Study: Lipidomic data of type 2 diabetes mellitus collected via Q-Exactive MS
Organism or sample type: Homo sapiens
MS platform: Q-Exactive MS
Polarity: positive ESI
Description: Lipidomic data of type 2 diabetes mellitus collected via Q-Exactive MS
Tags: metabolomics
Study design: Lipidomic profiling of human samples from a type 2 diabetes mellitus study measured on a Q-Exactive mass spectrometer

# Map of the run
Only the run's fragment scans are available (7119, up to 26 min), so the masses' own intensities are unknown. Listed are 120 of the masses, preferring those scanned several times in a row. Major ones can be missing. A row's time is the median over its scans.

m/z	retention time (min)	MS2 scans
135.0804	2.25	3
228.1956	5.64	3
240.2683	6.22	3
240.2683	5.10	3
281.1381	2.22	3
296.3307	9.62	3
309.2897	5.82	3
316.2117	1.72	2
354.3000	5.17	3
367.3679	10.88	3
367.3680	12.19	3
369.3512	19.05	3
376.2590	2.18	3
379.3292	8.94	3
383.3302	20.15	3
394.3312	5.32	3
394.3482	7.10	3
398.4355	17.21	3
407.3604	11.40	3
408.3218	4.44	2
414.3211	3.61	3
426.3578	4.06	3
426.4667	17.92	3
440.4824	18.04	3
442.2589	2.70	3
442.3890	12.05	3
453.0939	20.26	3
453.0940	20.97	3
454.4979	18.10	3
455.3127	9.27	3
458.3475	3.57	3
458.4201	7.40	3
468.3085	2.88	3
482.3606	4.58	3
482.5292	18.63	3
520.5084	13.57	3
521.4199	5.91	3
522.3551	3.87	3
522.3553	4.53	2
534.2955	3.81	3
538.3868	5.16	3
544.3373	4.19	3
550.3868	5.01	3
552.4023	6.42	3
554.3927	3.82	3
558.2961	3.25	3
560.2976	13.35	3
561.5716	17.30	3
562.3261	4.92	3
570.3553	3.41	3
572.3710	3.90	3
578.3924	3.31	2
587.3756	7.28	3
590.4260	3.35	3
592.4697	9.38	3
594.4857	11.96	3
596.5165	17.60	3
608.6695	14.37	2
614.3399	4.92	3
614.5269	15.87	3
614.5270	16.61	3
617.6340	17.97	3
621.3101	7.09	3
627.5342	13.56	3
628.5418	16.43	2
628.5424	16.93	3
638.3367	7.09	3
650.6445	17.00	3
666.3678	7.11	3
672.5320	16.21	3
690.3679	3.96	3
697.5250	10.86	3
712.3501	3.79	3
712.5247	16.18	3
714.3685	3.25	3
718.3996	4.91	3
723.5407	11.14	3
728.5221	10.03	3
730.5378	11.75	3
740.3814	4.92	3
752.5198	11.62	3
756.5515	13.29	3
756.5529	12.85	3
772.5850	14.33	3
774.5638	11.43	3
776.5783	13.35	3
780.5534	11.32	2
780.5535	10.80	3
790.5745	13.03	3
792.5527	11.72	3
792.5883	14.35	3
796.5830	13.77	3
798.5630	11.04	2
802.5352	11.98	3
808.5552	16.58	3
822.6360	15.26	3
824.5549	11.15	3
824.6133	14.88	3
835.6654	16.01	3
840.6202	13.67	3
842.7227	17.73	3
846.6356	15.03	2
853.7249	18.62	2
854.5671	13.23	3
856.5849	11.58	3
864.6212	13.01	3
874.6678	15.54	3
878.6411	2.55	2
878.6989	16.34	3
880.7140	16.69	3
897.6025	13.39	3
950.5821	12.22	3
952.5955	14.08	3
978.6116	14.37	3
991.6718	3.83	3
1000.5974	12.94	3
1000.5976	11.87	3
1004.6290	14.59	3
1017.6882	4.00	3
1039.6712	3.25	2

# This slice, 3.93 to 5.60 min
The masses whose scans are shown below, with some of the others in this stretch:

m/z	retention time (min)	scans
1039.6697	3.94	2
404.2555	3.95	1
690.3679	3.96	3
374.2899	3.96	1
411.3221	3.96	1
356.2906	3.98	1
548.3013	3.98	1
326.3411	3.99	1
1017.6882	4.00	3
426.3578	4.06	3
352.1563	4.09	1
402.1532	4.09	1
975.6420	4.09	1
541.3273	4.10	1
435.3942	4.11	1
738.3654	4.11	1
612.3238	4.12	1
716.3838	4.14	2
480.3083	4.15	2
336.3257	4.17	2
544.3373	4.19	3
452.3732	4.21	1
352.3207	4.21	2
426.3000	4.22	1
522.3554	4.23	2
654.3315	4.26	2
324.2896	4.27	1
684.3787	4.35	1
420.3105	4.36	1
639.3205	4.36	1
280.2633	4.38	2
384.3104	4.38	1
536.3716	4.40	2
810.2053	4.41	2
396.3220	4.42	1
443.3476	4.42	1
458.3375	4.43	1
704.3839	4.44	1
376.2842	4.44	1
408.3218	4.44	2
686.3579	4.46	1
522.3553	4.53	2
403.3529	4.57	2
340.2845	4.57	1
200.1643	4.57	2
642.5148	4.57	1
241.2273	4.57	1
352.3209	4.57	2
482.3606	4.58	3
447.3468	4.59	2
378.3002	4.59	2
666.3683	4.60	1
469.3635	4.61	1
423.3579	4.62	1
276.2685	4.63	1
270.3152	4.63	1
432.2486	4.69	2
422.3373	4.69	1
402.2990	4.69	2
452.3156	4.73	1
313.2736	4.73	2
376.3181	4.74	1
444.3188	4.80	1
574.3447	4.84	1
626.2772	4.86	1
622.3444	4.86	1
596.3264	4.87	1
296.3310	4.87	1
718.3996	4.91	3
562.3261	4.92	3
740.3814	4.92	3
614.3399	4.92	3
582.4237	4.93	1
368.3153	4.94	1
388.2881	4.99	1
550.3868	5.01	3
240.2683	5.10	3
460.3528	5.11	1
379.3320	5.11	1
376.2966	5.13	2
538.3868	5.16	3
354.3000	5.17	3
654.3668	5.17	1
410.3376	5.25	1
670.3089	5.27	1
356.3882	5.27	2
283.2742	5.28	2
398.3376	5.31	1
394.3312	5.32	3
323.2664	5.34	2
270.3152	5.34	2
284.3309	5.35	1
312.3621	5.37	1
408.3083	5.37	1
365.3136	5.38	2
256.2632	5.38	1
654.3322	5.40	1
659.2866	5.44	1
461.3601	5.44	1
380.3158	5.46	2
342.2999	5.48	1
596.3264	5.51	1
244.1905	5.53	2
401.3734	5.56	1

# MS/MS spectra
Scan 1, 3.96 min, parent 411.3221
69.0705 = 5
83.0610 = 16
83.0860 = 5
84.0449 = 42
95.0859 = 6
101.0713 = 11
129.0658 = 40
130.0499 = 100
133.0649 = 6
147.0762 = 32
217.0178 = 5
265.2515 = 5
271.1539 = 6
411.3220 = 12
C23H43N2O4+; most likely C23H42N2O4 as [M+H]+. No structure assigned.
Peaks:
411.3220 C23H43N2O4+ precursor
147.0762 C5H11N2O3+
133.0649 C9H9O+
130.0499 C5H8NO3+
129.0658 C5H9N2O2+
101.0713 C4H9N2O+
95.0859 C7H11+
84.0449 C4H6NO+
83.0860 C6H11+
83.0610 C4H7N2+
69.0705 C5H9+

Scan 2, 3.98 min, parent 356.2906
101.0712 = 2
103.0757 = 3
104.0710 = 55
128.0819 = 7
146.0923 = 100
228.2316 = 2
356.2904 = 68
C19H38N3O3+; most likely C19H37N3O3 as [M+H]+. No structure assigned.
Chance of each structure for C19H37N3O3 [M+H]+:
CCCCCCCCCCCCCC(=O)NC(=N)N(C)CC(=O)OC (in silico) 15%
other 85%
Peaks:
356.2904 C19H38N3O3+ precursor
146.0923 C5H12N3O2+
128.0819 C5H10N3O+
104.0710 C4H10NO2+

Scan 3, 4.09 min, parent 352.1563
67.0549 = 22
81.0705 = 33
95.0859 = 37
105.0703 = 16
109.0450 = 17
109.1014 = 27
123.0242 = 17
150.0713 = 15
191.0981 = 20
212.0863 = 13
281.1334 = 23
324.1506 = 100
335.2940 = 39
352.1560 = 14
By mass alone: 109.1014 C8H13+, 105.0703 C8H9+, 95.0859 C7H11+, 81.0705 C6H9+, 67.0549 C5H7+. No formula scored well. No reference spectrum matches.

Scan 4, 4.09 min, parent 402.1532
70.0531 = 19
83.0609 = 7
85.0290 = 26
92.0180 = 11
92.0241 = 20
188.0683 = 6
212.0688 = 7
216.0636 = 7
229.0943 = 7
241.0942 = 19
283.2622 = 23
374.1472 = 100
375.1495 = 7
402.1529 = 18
By mass alone: 92.0241 C4H2N3+, 85.0290 C4H5O2+, 83.0609 C4H7N2+. No formula scored well. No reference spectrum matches.

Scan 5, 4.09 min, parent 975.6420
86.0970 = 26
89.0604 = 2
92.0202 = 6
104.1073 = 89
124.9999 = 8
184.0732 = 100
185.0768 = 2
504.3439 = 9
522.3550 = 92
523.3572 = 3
By mass alone: 104.1073 C5H14NO+, 86.0970 C5H12N+. Commonly read as 104.1073 (choline), though other structures fit. No formula scored well. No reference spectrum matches.

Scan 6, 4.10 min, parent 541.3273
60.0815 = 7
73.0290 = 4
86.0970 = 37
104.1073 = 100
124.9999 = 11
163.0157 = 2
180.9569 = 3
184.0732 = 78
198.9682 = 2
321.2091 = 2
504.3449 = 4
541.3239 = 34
By mass alone: 104.1073 C5H14NO+, 86.0970 C5H12N+. Commonly read as 104.1073 (choline), though other structures fit. No formula scored well. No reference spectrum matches.

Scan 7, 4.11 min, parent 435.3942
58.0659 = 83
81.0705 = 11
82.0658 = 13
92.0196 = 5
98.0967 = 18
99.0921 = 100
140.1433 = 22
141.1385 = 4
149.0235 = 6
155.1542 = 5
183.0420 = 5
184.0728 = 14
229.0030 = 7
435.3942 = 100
Best ion formula, uncertain: C27H51N2O2+.
Peaks:
435.3942 C27H51N2O2+ precursor
155.1542 C9H19N2+
141.1385 C8H17N2+
140.1433 C9H18N+
99.0921 C5H11N2+
98.0967 C6H12N+
82.0658 C5H8N+
81.0705 C6H9+
58.0659 C3H8N+

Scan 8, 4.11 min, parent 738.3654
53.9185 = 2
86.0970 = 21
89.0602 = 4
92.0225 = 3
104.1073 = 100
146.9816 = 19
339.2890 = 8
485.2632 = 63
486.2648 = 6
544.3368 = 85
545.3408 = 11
By mass alone: 104.1073 C5H14NO+, 86.0970 C5H12N+. Commonly read as 104.1073 (choline), 86.0970 (leucine or isoleucine immonium), though other structures fit. No formula scored well. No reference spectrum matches.

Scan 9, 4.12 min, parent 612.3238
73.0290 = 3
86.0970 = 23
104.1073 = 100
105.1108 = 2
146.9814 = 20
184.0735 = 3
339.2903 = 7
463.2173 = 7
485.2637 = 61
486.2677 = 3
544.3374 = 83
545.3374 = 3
By mass alone: 104.1073 C5H14NO+, 86.0970 C5H12N+. Commonly read as 104.1073 (choline), though other structures fit. No formula scored well. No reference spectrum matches.

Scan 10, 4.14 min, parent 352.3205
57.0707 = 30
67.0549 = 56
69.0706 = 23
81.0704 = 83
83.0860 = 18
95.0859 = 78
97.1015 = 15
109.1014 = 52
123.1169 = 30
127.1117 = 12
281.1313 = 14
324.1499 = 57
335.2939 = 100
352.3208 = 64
The ion is C22H42NO2+.
Peaks:
352.3208 C22H42NO2+ precursor
127.1117 C8H15O+
123.1169 C9H15+
109.1014 C8H13+
97.1015 C7H13+
95.0859 C7H11+
83.0860 C6H11+
81.0704 C6H9+
69.0706 C5H9+
67.0549 C5H7+
57.0707 C4H9+

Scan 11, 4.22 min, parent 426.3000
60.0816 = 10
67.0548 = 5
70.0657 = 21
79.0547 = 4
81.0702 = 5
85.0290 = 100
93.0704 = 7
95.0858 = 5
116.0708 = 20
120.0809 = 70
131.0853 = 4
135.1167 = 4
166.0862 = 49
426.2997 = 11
C27H40NO3+; most likely C27H39NO3 as [M+H]+. No structure assigned.
Peaks:
426.2997 C27H40NO3+ precursor
166.0862 C9H12NO2+
135.1167 C10H15+
120.0809 C8H10N+
116.0708 C5H10NO2+
95.0858 C7H11+
93.0704 C7H9+
85.0290 C4H5O2+
81.0702 C6H9+
70.0657 C4H8N+
67.0548 C5H7+
60.0816 C3H10N+

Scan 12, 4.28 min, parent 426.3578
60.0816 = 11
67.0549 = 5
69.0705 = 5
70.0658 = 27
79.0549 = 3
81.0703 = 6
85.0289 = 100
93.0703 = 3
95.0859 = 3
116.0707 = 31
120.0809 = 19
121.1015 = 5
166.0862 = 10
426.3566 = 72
[M+H]+ of C25H47NO4. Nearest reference: CAR 18:1; the fit is partial. The chain is known only by its carbons and double bonds. (acylcarnitine).
Peaks:
426.3566 C25H48NO4+ precursor
121.1015 C9H13+
95.0859 C7H11+
85.0289 C4H5O2+
81.0703 C6H9+
69.0705 C5H9+
67.0549 C5H7+
60.0816 C3H10N+

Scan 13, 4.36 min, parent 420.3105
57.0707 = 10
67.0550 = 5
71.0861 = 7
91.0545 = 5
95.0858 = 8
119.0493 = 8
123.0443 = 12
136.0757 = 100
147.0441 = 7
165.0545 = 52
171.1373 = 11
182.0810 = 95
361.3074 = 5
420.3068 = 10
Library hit: Tyr-C16:0; C25H41NO4; [M+H]+; CCCCCCCCCCCCCCCC(=O)NC(Cc1ccc(O)cc1)C(=O)O. Chain, branch and double-bond positions are not determined.
Peaks:
182.0810 C9H12NO3+
165.0545 C9H9O3+
147.0441 C9H7O2+
136.0757 C8H10NO+
123.0443 C7H7O2+
119.0493 C8H7O+
95.0858 C7H11+
91.0545 C7H7+
71.0861 C5H11+
67.0550 C5H7+
57.0707 C4H9+

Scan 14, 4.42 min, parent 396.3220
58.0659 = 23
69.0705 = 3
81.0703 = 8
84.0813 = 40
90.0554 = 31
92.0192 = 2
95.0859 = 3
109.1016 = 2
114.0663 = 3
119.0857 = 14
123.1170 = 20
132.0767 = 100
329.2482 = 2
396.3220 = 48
Ranked ion formulas (unconfirmed): C22H42N3O3+ 0.58. If right, neutral C22H41N3O3, [M+H]+. Assuming C22H42N3O3+: fragments: 132.0767 C4H10N3O2+, 123.1170 C9H15+, 119.0857 C9H11+, 90.0554 C3H8NO2+, 84.0813 C5H10N+, 81.0703 C6H9+, 58.0659 C3H8N+. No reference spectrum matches.

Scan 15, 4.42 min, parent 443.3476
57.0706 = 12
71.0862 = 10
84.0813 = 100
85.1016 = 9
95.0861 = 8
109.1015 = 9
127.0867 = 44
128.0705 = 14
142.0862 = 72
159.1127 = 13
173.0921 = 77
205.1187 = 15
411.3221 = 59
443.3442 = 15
C24H47N2O5+; most likely C24H46N2O5 as [M+H]+. No structure assigned. Likely class: Carboxylic acids and derivatives.
Peaks:
443.3442 C24H47N2O5+ precursor
411.3221 C23H43N2O4+ loss of CH4O
205.1187 C8H17N2O4+
173.0921 C7H13N2O3+
159.1127 C7H15N2O2+
142.0862 C7H12NO2+
128.0705 C6H10NO2+
127.0867 C6H11N2O+
109.1015 C8H13+
95.0861 C7H11+
85.1016 C6H13+
84.0813 C5H10N+
71.0862 C5H11+
57.0706 C4H9+

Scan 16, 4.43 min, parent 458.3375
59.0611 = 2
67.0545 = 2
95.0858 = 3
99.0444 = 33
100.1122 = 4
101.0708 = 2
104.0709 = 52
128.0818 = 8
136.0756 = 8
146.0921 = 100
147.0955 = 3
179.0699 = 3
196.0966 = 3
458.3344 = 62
By mass alone: 136.0756 C8H10NO+, 128.0818 C5H10N3O+, 104.0709 C4H10NO2+, 99.0444 C5H7O2+. No formula scored well. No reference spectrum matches.

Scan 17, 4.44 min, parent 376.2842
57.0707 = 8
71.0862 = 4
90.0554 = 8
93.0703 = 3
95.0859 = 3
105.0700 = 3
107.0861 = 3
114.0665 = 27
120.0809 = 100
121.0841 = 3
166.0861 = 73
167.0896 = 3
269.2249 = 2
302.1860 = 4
[M+H]+ of C23H37NO3; a weak lead is N-Tetradecanoylphenylalanine, CCCCCCCCCCCCCC(=O)NC(Cc1ccccc1)C(=O)O or something close to it. Likely class: Carboxylic acids and derivatives.
Peaks:
166.0861 C9H12NO2+
120.0809 C8H10N+
90.0554 C3H8NO2+
71.0862 C5H11+
57.0707 C4H9+

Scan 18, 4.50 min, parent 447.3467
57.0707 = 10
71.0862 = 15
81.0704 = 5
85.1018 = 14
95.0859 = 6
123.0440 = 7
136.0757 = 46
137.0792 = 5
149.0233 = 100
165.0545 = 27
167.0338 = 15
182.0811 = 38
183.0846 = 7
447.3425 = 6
C28H47O4+; most likely C28H46O4 as [M+H]+. No structure assigned.
Peaks:
167.0338 C8H7O4+
165.0545 C9H9O3+
149.0233 C8H5O3+
123.0440 C7H7O2+
95.0859 C7H11+
85.1018 C6H13+
81.0704 C6H9+
71.0862 C5H11+
57.0707 C4H9+

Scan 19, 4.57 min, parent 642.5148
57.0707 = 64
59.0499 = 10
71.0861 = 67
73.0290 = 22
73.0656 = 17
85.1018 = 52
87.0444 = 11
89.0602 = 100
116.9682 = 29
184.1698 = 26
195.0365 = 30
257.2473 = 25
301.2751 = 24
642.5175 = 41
The ion is C33H72NO10+. Likely class: Organooxygen compounds.
Peaks:
642.5175 C33H72NO10+ precursor
301.2751 C18H37O3+
257.2473 C16H33O2+
184.1698 C11H22NO+
89.0602 C4H9O2+
87.0444 C4H7O2+
85.1018 C6H13+
73.0656 C4H9O+
73.0290 C3H5O2+
71.0861 C5H11+
59.0499 C3H7O+
57.0707 C4H9+

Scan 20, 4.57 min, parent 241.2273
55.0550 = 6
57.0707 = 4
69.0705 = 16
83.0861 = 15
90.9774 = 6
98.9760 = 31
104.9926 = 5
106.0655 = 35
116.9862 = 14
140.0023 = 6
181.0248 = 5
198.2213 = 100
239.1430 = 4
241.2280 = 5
Best ion formula, uncertain: C14H29N2O+.
Peaks:
241.2280 C14H29N2O+ precursor
198.2213 C13H28N+ loss of HNCO
106.0655 C7H8N+
83.0861 C6H11+ loss of C8H18N2O
69.0705 C5H9+ loss of C9H20N2O
55.0550 C4H7+ loss of C10H22N2O

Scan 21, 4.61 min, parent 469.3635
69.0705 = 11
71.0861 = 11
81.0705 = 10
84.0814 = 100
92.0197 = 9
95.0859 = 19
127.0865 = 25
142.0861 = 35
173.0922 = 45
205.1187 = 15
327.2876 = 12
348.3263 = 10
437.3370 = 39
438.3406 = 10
Best ion formula, uncertain: C26H49N2O5+.
Peaks:
348.3263 C23H42NO+ loss of C3H7NO4
205.1187 C8H17N2O4+
173.0922 C7H13N2O3+
142.0861 C7H12NO2+
127.0865 C6H11N2O+
95.0859 C7H11+
84.0814 C5H10N+
81.0705 C6H9+
71.0861 C5H11+
69.0705 C5H9+

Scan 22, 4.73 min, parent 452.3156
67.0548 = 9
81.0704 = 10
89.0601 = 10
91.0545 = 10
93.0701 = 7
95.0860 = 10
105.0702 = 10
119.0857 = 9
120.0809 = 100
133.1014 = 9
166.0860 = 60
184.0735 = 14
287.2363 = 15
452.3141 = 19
C29H42NO3+; most likely C29H41NO3 as [M+H]+. No structure assigned. Likely class: Carboxylic acids and derivatives.
Peaks:
452.3141 C29H42NO3+ precursor
166.0860 C9H12NO2+
133.1014 C10H13+
120.0809 C8H10N+
119.0857 C9H11+
105.0702 C8H9+
95.0860 C7H11+
93.0701 C7H9+
91.0545 C7H7+
81.0704 C6H9+
67.0548 C5H7+

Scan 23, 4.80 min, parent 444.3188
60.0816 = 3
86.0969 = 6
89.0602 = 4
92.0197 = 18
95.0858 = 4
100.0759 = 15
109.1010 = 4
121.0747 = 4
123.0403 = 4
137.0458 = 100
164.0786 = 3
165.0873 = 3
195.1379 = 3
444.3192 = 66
[M+Na]+ of C24H43N3O3; a weak lead is 3-(1H-imidazol-5-yl)-2-(octadecanoylamino)propanoic acid, CCCCCCCCCCCCCCCCCC(=O)NC(Cc1cnc[nH]1)C(=O)O or something close to it. Likely class: Carboxylic acids and derivatives. This ion alone may not settle the call.
Peaks:
444.3192 C24H43N3NaO3+ precursor
100.0759 C5H10NO+
86.0969 C5H12N+

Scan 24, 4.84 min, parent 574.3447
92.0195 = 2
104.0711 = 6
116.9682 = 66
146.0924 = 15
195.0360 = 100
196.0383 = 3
By mass alone: 146.0924 C5H12N3O2+, 104.0711 C4H10NO2+. No formula scored well. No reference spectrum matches.

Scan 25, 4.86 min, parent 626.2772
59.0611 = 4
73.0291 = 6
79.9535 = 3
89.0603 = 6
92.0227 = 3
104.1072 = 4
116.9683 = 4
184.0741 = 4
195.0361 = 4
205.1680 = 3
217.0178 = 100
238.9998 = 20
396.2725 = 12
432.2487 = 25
By mass alone: 89.0603 C4H9O2+, 73.0291 C3H5O2+. No formula scored well. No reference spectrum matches.

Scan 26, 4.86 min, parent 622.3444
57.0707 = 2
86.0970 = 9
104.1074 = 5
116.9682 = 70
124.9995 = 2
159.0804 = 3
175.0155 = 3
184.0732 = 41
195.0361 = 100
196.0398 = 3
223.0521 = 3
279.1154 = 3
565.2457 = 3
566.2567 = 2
By mass alone: 104.1074 C5H14NO+, 86.0970 C5H12N+. No formula scored well. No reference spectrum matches.

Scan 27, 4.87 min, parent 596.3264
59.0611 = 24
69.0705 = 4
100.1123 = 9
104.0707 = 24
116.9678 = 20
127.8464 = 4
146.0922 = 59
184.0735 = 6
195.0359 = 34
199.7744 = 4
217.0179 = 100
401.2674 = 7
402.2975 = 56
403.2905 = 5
By mass alone: 104.0707 C4H10NO2+, 100.1123 C6H14N+, 59.0611 C2H7N2+. No formula scored well. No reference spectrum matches.

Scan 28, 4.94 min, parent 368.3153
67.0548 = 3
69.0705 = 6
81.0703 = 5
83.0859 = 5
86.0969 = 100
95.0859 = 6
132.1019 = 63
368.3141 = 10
[M+H]+ of FA 16:1 amide of leucine, C22H41NO3.
Peaks:
368.3141 C22H42NO3+ precursor
132.1019 C6H14NO2+
95.0859 C7H11+
86.0969 C5H12N+
83.0859 C6H11+
81.0703 C6H9+
69.0705 C5H9+

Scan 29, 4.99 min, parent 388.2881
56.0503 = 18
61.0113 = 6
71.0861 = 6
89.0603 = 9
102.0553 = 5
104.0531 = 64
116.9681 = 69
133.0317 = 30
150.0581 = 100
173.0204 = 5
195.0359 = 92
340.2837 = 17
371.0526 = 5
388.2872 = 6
[M+H]+ of C21H41NO3S; a weak lead is Met-C16:0, CCCCCCCCCCCCCCCC(=O)NC(CCSC)C(=O)O or something close to it. Likely class: Carboxylic acids and derivatives.
Peaks:
388.2872 C21H42NO3S+ precursor
150.0581 C5H12NO2S+
133.0317 C5H9O2S+
104.0531 C4H10NS+
102.0553 C4H8NO2+
71.0861 C5H11+
61.0113 C2H5S+
56.0503 C3H6N+

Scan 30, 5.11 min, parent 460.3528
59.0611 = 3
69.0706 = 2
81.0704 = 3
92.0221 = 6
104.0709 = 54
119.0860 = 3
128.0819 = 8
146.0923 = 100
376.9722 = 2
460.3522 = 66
Best ion formula, uncertain: C27H46N3O3+. This ion alone may not settle the call.
Peaks:
460.3522 C27H46N3O3+ precursor
146.0923 C5H12N3O2+
128.0819 C5H10N3O+
104.0709 C4H10NO2+

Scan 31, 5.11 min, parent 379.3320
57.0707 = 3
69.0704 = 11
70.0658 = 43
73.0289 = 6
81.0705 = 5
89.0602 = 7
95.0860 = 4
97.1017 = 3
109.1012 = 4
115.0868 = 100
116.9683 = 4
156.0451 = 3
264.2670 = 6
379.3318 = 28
Best ion formula, uncertain: C23H43N2O2+. Likely class: Carboxylic acids and derivatives.
Peaks:
379.3318 C23H43N2O2+ precursor
115.0868 C5H11N2O+
81.0705 C6H9+
73.0289 C3H5O2+
70.0658 C4H8N+
69.0704 C5H9+

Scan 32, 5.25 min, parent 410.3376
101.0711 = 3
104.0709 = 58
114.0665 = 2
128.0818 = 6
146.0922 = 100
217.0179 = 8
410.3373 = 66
By mass alone: 128.0818 C5H10N3O+, 104.0709 C4H10NO2+. No formula scored well. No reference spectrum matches.

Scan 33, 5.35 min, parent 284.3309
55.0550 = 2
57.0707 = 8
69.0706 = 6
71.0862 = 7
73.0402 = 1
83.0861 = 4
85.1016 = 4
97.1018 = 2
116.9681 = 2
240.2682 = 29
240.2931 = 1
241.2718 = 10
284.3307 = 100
The ion is C19H42N+.
Peaks:
284.3307 C19H42N+ precursor
240.2682 C16H34N+ loss of C3H8
97.1018 C7H13+
85.1016 C6H13+ loss of C13H29N
83.0861 C6H11+
71.0862 C5H11+
69.0706 C5H9+
57.0707 C4H9+
55.0550 C4H7+

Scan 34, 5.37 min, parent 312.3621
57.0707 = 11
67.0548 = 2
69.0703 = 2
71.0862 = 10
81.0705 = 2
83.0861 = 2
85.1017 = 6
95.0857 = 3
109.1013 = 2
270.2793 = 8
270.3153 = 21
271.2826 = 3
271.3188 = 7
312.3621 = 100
The ion is C21H46N+.
Peaks:
312.3621 C21H46N+ precursor
270.3153 C18H40N+ loss of C3H6
85.1017 C6H13+
83.0861 C6H11+
71.0862 C5H11+
69.0703 C5H9+
57.0707 C4H9+

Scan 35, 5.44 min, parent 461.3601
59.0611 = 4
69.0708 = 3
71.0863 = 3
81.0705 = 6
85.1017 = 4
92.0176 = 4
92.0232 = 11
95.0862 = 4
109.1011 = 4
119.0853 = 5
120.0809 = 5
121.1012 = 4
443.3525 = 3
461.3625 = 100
By mass alone: 121.1012 C9H13+, 120.0809 C8H10N+, 109.1011 C8H13+, 95.0862 C7H11+, 85.1017 C6H13+, 81.0705 C6H9+, 59.0611 C2H7N2+. Commonly read as 120.0809 (phenylalanine immonium), though other structures fit. No formula scored well. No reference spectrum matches.

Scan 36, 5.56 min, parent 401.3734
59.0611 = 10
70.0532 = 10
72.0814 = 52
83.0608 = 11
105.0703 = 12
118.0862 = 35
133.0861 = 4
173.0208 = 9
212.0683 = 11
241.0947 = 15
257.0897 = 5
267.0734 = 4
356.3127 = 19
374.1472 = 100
By mass alone: 118.0862 C5H12NO2+, 105.0703 C8H9+, 83.0608 C4H7N2+, 72.0814 C4H10N+, 59.0611 C2H7N2+. No formula scored well. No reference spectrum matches.

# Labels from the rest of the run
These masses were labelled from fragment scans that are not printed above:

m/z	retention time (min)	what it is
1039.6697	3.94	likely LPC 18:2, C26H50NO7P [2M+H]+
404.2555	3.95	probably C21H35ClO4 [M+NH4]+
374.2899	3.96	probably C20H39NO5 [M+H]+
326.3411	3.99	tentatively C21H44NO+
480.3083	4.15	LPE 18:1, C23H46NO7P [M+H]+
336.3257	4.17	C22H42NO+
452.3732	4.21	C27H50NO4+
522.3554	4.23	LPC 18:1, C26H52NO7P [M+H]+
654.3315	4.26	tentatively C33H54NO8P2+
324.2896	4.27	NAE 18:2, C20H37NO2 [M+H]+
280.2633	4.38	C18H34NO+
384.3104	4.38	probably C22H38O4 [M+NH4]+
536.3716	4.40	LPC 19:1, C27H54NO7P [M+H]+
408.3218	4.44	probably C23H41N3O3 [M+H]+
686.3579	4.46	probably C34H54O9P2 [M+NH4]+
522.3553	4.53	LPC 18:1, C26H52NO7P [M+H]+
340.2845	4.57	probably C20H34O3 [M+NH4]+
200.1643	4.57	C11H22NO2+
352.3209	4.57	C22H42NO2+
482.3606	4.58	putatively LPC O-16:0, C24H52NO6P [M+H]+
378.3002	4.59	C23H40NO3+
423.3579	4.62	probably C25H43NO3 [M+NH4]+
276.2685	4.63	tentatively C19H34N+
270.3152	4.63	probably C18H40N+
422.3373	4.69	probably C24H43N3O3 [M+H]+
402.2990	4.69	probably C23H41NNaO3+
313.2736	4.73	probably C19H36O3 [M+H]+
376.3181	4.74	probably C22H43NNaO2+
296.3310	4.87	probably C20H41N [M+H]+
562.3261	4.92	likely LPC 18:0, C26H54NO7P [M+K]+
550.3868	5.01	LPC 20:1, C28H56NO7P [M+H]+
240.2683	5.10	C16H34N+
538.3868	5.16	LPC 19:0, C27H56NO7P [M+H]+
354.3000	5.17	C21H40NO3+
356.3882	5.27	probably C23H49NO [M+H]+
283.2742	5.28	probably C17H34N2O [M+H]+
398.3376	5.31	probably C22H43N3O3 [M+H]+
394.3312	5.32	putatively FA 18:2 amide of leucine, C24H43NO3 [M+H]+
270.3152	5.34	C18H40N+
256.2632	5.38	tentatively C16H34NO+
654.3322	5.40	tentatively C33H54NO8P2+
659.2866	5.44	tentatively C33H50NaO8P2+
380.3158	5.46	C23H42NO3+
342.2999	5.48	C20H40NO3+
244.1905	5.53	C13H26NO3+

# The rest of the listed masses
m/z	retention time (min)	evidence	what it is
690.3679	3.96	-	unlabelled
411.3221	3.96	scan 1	probably C23H42N2O4 [M+H]+
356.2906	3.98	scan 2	probably C19H37N3O3 [M+H]+
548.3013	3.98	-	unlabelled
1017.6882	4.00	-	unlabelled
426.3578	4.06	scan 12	tentatively CAR 18:1 or an isomer, C25H47NO4 [M+H]+
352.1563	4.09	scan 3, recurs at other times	unlabelled (perhaps background, or a peak's tail)
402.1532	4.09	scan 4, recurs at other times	unlabelled (perhaps background, or a peak's tail)
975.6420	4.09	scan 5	unlabelled
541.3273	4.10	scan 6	unlabelled
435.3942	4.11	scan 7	tentatively C27H51N2O2+
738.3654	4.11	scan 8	unlabelled
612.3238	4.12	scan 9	unlabelled
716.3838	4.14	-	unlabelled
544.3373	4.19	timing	probably [M+Na]+ of the molecule that gives 522.3554 (LPC 18:1)
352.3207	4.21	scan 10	C22H42NO2+
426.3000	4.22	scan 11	probably C27H39NO3 [M+H]+
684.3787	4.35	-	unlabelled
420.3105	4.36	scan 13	putatively Tyr-C16:0 or an isomer, C25H41NO4 [M+H]+
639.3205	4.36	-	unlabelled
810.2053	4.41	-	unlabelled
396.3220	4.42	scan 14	unlabelled
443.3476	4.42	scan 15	probably C24H46N2O5 [M+H]+
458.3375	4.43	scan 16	unlabelled
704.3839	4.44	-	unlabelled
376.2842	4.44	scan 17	tentatively N-Tetradecanoylphenylalanine or an isomer, C23H37NO3 [M+H]+
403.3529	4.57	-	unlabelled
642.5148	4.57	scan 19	C33H72NO10+
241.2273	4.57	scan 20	tentatively C14H29N2O+
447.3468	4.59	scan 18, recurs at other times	probably C28H46O4 [M+H]+ (perhaps background, or a peak's tail)
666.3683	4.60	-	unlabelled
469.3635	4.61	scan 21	tentatively C26H49N2O5+
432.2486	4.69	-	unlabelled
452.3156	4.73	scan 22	probably C29H41NO3 [M+H]+
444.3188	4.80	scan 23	tentatively 3-(1H-imidazol-5-yl)-2-(octadecanoylamino)propanoic acid or an isomer, C24H43N3O3 [M+Na]+
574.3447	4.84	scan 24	unlabelled
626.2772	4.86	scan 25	unlabelled
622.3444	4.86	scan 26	unlabelled
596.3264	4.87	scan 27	unlabelled
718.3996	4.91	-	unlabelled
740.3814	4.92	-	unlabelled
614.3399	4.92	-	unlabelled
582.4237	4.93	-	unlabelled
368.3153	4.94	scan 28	FA 16:1 amide of leucine, C22H41NO3 [M+H]+
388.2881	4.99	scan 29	tentatively Met-C16:0 or an isomer, C21H41NO3S [M+H]+
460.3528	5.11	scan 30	tentatively C27H46N3O3+
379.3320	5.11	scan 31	tentatively C23H43N2O2+
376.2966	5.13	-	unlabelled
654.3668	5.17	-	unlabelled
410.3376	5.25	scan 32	unlabelled
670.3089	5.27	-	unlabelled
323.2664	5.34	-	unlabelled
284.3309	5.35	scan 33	C19H42N+
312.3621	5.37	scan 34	C21H46N+
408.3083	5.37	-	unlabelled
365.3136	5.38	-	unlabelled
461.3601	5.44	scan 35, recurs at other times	unlabelled (perhaps background, or a peak's tail)
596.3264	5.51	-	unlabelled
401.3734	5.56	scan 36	unlabelled

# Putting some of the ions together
- At 4.23 min, 2 masses probably come from one molecule, LPC 18:1 (C26H52NO7P): 522.3554 [M+H]+ and 544.3373 [M+Na]+.